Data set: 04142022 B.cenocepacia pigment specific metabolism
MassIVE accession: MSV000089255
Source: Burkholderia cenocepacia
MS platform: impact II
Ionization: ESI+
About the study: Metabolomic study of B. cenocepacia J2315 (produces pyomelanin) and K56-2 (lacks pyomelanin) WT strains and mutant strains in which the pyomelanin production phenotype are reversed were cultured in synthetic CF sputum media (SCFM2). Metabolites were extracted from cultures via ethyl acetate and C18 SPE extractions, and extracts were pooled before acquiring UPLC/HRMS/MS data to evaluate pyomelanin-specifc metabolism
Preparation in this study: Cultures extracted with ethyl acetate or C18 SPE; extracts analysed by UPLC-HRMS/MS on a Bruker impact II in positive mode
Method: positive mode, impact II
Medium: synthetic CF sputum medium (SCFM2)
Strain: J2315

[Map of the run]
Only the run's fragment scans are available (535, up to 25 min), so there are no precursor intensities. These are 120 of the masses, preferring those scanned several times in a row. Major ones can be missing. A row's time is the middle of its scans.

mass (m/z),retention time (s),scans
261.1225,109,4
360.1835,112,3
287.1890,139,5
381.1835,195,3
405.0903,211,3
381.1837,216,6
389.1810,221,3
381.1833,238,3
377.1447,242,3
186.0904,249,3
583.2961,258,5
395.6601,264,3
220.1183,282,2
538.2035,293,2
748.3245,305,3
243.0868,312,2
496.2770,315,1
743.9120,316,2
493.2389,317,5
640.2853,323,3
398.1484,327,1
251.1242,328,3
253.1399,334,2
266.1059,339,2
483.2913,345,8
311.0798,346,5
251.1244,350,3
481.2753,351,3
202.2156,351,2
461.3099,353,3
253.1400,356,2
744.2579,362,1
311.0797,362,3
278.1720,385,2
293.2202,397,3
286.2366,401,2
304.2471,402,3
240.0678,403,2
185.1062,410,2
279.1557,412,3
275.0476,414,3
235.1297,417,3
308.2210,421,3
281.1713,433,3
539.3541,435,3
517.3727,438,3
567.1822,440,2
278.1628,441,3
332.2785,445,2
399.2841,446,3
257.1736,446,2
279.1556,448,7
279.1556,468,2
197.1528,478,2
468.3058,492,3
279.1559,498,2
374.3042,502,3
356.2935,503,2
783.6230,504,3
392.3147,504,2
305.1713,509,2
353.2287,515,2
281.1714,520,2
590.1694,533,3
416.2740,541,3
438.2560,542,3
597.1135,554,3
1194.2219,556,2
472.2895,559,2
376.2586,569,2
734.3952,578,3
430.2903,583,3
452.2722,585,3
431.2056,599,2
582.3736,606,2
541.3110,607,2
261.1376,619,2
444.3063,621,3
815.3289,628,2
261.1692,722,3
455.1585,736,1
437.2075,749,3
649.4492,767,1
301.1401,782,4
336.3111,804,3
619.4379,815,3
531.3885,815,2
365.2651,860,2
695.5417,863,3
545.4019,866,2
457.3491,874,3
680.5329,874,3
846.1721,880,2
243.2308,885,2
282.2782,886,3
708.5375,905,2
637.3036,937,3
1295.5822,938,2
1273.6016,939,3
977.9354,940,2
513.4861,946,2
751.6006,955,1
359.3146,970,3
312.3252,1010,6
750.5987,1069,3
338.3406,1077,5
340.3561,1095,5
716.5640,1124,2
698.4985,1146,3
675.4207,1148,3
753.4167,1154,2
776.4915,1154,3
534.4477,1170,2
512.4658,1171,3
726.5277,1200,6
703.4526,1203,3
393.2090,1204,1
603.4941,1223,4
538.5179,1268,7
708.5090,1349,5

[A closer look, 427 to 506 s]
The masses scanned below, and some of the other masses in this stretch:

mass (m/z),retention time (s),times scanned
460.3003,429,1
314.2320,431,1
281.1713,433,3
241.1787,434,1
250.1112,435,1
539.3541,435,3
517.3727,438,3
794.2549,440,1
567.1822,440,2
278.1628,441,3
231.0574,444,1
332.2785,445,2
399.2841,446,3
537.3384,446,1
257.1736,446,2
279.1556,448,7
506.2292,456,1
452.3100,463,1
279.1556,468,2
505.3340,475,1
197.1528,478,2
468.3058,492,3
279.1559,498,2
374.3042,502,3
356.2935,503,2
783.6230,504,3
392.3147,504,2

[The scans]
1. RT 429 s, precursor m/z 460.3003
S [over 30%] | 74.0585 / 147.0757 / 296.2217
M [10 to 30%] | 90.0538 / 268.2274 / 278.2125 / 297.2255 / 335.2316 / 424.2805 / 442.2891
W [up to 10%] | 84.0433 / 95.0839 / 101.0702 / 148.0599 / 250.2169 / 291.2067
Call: Ion C22H42N3O7+, likely [M+H]+ of C22H41N3O7; structure open. Confidence 0.94.
Annotated peaks:
84.0433 = C4H6NO+
90.0538 = C3H8NO2+
95.0839 = C7H11+
101.0702 = C4H9N2O+
147.0757 = C5H11N2O3+
148.0599 = C5H10NO4+
296.2217 = C20H28N2+•
335.2316 = C19H31N2O3+
442.2891 = C22H40N3O6+ (loss of H2O)
Chance of each structure for C22H41N3O7 [M+H]+:
21% CCCCCCCCCCC(O)CC(=O)NC(C(=O)NCC(=O)NC(C)C(=O)O)C(C)O (in silico)
79% other

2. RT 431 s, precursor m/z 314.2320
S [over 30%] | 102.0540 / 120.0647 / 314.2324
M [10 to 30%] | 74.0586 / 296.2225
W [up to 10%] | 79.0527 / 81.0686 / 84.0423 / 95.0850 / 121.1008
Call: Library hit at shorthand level: FA 13:1 amide of threonine | C17H31NO4 | [M+H]+. The chain is known only by its carbons and double bonds.
Annotated peaks:
74.0586 = C3H8NO+
79.0527 = C6H7+
81.0686 = C6H9+
95.0850 = C7H11+
102.0540 = C4H8NO2+
120.0647 = C4H10NO3+
121.1008 = C9H13+
314.2324 = C17H32NO4+ (precursor)

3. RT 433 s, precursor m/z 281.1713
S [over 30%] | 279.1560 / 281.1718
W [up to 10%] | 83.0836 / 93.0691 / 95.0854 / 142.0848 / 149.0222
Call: Ion C14H26NaO4+, likely [M+Na]+ of C14H26O4; structure open.

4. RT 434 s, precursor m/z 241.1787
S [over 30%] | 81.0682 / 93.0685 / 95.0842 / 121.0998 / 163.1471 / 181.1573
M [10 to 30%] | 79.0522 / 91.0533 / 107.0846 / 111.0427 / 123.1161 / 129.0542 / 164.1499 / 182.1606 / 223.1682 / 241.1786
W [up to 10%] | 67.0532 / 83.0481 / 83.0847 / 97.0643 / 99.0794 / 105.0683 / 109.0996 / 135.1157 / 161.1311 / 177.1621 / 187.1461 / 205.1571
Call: The ion is C14H25O3+. Confidence 0.97.
Annotated peaks:
67.0532 = C5H7+
83.0481 = C5H7O+
83.0847 = C6H11+
91.0533 = C7H7+
93.0685 = C7H9+
95.0842 = C7H11+
97.0643 = C6H9O+
99.0794 = C6H11O+
105.0683 = C8H9+
107.0846 = C8H11+
109.0996 = C8H13+
111.0427 = C6H7O2+
121.0998 = C9H13+
123.1161 = C9H15+
129.0542 = C6H9O3+
135.1157 = C10H15+
161.1311 = C12H17+
163.1471 = C12H19+ (loss of C2H6O3)
177.1621 = C13H21+ (loss of CH2O2 + H2O)
181.1573 = C12H21O+ (loss of C2H4O2)
187.1461 = C14H19+ (loss of 3 H2O)
205.1571 = C14H21O+ (loss of 2 H2O)
223.1682 = C14H23O2+ (loss of H2O)
241.1786 = C14H25O3+ (precursor)

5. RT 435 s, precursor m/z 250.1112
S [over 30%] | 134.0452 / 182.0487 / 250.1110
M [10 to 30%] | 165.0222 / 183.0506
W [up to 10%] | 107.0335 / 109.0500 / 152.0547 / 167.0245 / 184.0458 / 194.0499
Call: Ion C11H16N5S+, likely [M+H]+ of C11H15N5S; structure open. Confidence 0.98.
Annotated peaks:
134.0452 = C5H4N5+
165.0222 = C6H5N4S+ (loss of C5H11N)
182.0487 = C6H8N5S+ (loss of C5H8)
250.1110 = C11H16N5S+ (precursor)
Chance of each structure for C11H15N5S [M+H]+:
34% N-(3-methylbut-2-enyl)-2-methylsulfanyl-7H-purin-6-amine, CSc1nc(NCC=C(C)C)c2[nH]cnc2n1
66% other

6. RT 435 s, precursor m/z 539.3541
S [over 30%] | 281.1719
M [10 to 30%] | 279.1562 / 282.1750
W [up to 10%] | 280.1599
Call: Comes out with scan 3, and together they fit one molecule, C14H26O4, as [M+Na]+ there and [2M+Na]+ here. That would make the ion C28H52NaO8+.
Annotated peaks:
279.1562 = C16H23O4+
281.1719 = C16H25O4+

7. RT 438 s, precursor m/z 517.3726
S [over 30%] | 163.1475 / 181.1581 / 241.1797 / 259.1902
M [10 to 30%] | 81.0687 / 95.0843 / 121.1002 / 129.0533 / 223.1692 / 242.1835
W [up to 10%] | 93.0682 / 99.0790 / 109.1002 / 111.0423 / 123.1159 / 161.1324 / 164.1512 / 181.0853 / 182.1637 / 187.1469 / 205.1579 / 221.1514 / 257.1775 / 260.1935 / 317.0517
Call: The ion is C28H53O8+.

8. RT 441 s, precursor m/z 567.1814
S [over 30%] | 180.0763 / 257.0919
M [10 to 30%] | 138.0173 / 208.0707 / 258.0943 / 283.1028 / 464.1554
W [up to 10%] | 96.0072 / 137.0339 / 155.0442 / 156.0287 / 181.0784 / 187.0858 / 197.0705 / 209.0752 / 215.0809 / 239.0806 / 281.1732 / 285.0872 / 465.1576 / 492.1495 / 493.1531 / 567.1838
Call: Best ion formula, uncertain: C26H27N6O9+.

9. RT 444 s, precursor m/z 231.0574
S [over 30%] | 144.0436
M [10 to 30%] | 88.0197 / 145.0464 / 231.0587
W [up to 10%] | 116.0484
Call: [M+H]+ of C12H10N2OS; best candidate, uncertain: 3-(4,5-dihydro-1,3-thiazole-2-carbonyl)-1H-indole, O=C(C1=NCCS1)c1c[nH]c2ccccc12. Confidence 0.56.
Annotated peaks:
116.0484 = C8H6N+
144.0436 = C9H6NO+ (loss of C3H5NS)
231.0587 = C12H11N2OS+ (precursor)
Chance of each structure for C12H10N2OS [M+H]+:
56% 3-(4,5-dihydro-1,3-thiazole-2-carbonyl)-1H-indole, O=C(C1=NCCS1)c1c[nH]c2ccccc12
44% other

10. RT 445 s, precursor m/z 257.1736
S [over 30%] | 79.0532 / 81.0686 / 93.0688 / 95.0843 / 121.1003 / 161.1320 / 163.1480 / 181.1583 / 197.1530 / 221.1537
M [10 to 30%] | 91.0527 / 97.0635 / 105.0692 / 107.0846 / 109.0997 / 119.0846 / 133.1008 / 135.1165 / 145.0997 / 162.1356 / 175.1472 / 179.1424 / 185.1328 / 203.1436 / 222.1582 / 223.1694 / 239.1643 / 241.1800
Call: Ion C14H25O4+, likely [M+H]+ of C14H24O4; structure open. Confidence 0.77.
Annotated peaks:
79.0532 = C6H7+
81.0686 = C6H9+
91.0527 = C7H7+
93.0688 = C7H9+
95.0843 = C7H11+
97.0635 = C6H9O+
105.0692 = C8H9+
107.0846 = C8H11+
109.0997 = C8H13+
119.0846 = C9H11+
121.1003 = C9H13+
133.1008 = C10H13+
135.1165 = C10H15+
145.0997 = C11H13+
161.1320 = C12H17+
163.1480 = C12H19+ (loss of C2H6O4)
175.1472 = C13H19+
179.1424 = C12H19O+ (loss of C2H6O3)
181.1583 = C12H21O+ (loss of C2H4O3)
197.1530 = C12H21O2+ (loss of C2H4O2)

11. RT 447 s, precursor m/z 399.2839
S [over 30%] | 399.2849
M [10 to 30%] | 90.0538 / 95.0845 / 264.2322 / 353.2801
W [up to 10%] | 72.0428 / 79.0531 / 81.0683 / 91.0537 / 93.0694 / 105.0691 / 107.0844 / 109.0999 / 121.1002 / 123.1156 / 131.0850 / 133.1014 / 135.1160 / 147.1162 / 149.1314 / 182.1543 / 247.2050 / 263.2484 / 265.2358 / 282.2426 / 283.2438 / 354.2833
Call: Ion C21H39N2O5+, likely [M+H]+ of C21H38N2O5; structure open.

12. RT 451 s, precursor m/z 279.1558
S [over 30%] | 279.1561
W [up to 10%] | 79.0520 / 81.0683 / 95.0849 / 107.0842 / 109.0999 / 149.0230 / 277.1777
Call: Elutes with scan 10, and together they fit one molecule, C14H24O4, as [M+H]+ there and [M+Na]+ here. So this ion is probably C14H24NaO4+.

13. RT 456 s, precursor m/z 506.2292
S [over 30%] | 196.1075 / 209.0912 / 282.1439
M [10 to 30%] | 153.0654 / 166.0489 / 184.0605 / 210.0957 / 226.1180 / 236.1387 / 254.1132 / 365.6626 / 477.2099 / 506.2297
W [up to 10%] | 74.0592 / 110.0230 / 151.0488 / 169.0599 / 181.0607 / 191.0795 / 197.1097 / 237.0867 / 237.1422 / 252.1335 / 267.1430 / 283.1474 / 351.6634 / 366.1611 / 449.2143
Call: Fragments with one fitting formula: 153.0654 C7H9N2O2+, 110.0230 C5H4NO2+.

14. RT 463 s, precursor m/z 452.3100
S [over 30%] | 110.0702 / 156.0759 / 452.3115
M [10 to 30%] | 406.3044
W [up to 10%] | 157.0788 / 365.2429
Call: Ion C24H42N3O5+, likely [M+H]+ of C24H41N3O5; structure open. Confidence 0.81.
Annotated peaks:
110.0702 = C5H8N3+
156.0759 = C6H10N3O2+
365.2429 = C23H31N3O+•
406.3044 = C23H40N3O3+ (loss of CH2O2)
452.3115 = C24H42N3O5+ (precursor)
Chance of each structure for C24H41N3O5 [M+H]+:
12% O=C(O)CCCCCCCCCCCCCCCCC(=O)NC(Cc1cnc[nH]1)C(=O)O (in silico)
7% O=C(CCCCCCCC1OC1CCCCCCCCO)NC(Cc1cnc[nH]1)C(=O)O (in silico)
81% other

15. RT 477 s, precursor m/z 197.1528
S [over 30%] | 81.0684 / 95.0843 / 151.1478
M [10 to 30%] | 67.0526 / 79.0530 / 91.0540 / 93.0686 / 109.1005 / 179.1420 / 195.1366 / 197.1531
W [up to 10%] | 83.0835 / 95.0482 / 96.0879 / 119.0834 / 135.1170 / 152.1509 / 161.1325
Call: The ion is C12H21O2+. Confidence 1.00.
Annotated peaks:
79.0530 = C6H7+
81.0684 = C6H9+
91.0540 = C7H7+
93.0686 = C7H9+
95.0482 = C6H7O+
95.0843 = C7H11+
109.1005 = C8H13+ (loss of C4H8O2)
151.1478 = C11H19+ (loss of CH2O2)
179.1420 = C12H19O+ (loss of H2O)
197.1531 = C12H21O2+ (precursor)

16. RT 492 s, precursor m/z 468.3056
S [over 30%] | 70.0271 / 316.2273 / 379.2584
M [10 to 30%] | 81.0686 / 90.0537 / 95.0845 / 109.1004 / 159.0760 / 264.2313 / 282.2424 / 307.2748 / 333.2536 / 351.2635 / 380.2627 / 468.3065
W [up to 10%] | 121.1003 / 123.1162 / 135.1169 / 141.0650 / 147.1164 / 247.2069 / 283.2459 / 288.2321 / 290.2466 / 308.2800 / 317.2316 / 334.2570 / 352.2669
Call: Fragments with one fitting formula: 159.0760 C6H11N2O3+, 147.1164 C11H15+, 141.0650 C6H9N2O2+, 109.1004 C8H13+, 95.0845 C7H11+.

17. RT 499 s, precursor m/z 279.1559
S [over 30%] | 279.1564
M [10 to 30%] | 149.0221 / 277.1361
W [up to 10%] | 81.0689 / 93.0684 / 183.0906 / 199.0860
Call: The ion is C14H24NaO4+. A better scan would help confirm this.

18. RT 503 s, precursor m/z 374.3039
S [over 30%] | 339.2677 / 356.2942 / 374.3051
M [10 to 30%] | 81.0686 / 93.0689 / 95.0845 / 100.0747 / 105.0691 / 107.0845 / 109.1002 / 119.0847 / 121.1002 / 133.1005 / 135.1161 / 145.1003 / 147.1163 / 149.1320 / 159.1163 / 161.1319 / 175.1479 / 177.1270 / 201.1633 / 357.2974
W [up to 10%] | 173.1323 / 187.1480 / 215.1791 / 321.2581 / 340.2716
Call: Best ion formula, uncertain: C24H40NO2+. Confidence 0.70.
Annotated peaks:
81.0686 = C6H9+
93.0689 = C7H9+
95.0845 = C7H11+
100.0747 = C5H10NO+
105.0691 = C8H9+
107.0845 = C8H11+
109.1002 = C8H13+
119.0847 = C9H11+
121.1002 = C9H13+
133.1005 = C10H13+
135.1161 = C10H15+
145.1003 = C11H13+
147.1163 = C11H15+
149.1320 = C11H17+
159.1163 = C12H15+
161.1319 = C12H17+
173.1323 = C13H17+
175.1479 = C13H19+
177.1270 = C12H17O+
201.1633 = C15H21+
374.3051 = C24H40NO2+ (precursor)
Chance of each structure:
18% CC(CCC(N)=O)C1CCC2C3CC=C4CC(O)CCC4(C)C3CCC12C as [M+H]+
5% CC(CCC(N)=O)C1CCC2C3C(O)CC4CC(O)CCC4(C)C3CCC12C as [M+H-H2O]+
4% CC(CCC(N)=O)C1CCC2C3CC(O)C4CC(O)CCC4(C)C3CCC12C as [M+H-H2O]+ (in silico)
73% other

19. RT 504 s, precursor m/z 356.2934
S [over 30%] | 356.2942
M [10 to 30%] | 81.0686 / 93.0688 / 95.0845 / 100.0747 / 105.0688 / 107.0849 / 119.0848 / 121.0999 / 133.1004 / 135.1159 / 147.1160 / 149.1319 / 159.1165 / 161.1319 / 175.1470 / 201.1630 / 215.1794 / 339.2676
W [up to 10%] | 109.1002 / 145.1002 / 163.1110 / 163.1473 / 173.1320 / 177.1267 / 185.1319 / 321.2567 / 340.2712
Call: Ion C24H38NO+, likely [M+H-2H2O]+ of C24H41NO3; structure open. Confidence 0.81. Class: Steroids and steroid derivatives.
Annotated peaks:
81.0686 = C6H9+
93.0688 = C7H9+
95.0845 = C7H11+
100.0747 = C5H10NO+
105.0688 = C8H9+
107.0849 = C8H11+
109.1002 = C8H13+
119.0848 = C9H11+
121.0999 = C9H13+
133.1004 = C10H13+
135.1159 = C10H15+
145.1002 = C11H13+
147.1160 = C11H15+
149.1319 = C11H17+
159.1165 = C12H15+
161.1319 = C12H17+
163.1110 = C11H15O+
163.1473 = C12H19+
173.1320 = C13H17+
175.1470 = C13H19+
177.1267 = C12H17O+
185.1319 = C14H17+
201.1630 = C15H21+
321.2567 = C24H33+ (loss of H2O + NH3)
356.2942 = C24H38NO+ (precursor)
Chance of each structure:
8% CC(CCC(N)=O)C1CCC2C3CC(O)C4CC(O)CCC4(C)C3CCC12C as [M+H-2H2O]+ (in silico)
4% CC(CCC(N)=O)C1CCC2C3C(O)CC4CC(O)CCC4(C)C3CCC12C as [M+H-2H2O]+
3% CC(CCC(N)=O)C1CCC2C3CC=C4CC(O)CCC4(C)C3CCC12C as [M+H-H2O]+
85% other

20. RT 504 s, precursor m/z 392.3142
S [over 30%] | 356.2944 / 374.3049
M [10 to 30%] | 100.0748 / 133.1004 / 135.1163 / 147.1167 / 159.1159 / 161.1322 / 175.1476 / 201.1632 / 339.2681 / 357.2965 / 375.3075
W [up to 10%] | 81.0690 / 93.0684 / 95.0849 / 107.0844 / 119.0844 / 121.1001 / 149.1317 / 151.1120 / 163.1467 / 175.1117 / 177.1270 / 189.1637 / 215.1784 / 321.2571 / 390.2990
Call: Elutes with scan 19, and together they fit one molecule, C24H41NO3, as [M+H-2H2O]+ there and [M+H]+ here. That would make the ion C24H42NO3+.

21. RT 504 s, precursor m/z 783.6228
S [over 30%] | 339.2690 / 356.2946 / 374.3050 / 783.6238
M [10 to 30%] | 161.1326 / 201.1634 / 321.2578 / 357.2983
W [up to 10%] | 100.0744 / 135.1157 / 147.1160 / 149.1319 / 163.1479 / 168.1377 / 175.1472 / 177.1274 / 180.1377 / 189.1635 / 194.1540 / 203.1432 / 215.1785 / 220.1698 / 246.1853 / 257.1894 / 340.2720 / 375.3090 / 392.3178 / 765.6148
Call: Comes out with scan 19, and together they fit one molecule, C24H41NO3, as [M+H-2H2O]+ there and [2M+H]+ here. So this ion is probably C48H83N2O6+.

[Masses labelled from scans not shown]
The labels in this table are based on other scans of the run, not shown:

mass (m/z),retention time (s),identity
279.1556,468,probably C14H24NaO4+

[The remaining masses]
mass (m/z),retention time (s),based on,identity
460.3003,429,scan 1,probably C22H41N3O7 [M+H]+
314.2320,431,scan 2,"putatively FA 13:1 amide of threonine, C17H31NO4 [M+H]+"
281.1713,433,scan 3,probably C14H26O4 [M+Na]+
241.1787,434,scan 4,C14H25O3+
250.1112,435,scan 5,probably C11H15N5S [M+H]+
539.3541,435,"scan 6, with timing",probably [2M+Na]+ of the molecule that gives 281.1713 (C14H26O4)
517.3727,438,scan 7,probably C28H53O8+
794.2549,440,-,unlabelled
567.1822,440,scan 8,tentatively C26H27N6O9+
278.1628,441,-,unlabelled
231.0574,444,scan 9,"tentatively 3-(4,5-dihydro-1,3-thiazole-2-carbonyl)-1H-indole, C12H10N2OS [M+H]+"
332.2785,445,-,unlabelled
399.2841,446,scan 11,probably C21H38N2O5 [M+H]+
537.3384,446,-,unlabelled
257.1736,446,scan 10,probably C14H24O4 [M+H]+
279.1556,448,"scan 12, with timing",probably [M+Na]+ of the molecule that gives 257.1736 (C14H24O4)
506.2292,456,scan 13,unlabelled
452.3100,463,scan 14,probably C24H41N3O5 [M+H]+
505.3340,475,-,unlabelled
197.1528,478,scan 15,C12H21O2+
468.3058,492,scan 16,unlabelled
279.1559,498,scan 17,probably C14H24NaO4+
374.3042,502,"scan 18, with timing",probably [M+H-H2O]+ of the molecule that gives 392.3147 (C24H41NO3)
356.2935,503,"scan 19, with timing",probably [M+H-2H2O]+ of the molecule that gives 392.3147 (C24H41NO3)
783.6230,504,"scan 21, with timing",probably [2M+H]+ of the molecule that gives 392.3147 (C24H41NO3)
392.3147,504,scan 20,probably C24H41NO3 [M+H]+

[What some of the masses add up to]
- At 433 s, 2 masses probably come from one molecule, C14H26O4: 281.1713 [M+Na]+ and 539.3541 [2M+Na]+.
- At 446 s, 2 masses probably come from one molecule, C14H24O4: 257.1736 [M+H]+ and 279.1556 [M+Na]+.
- At 504 s, 4 masses probably come from one molecule, C24H41NO3: 392.3147 [M+H]+, 374.3042 [M+H-H2O]+, 356.2935 [M+H-2H2O]+ and 783.6230 [2M+H]+.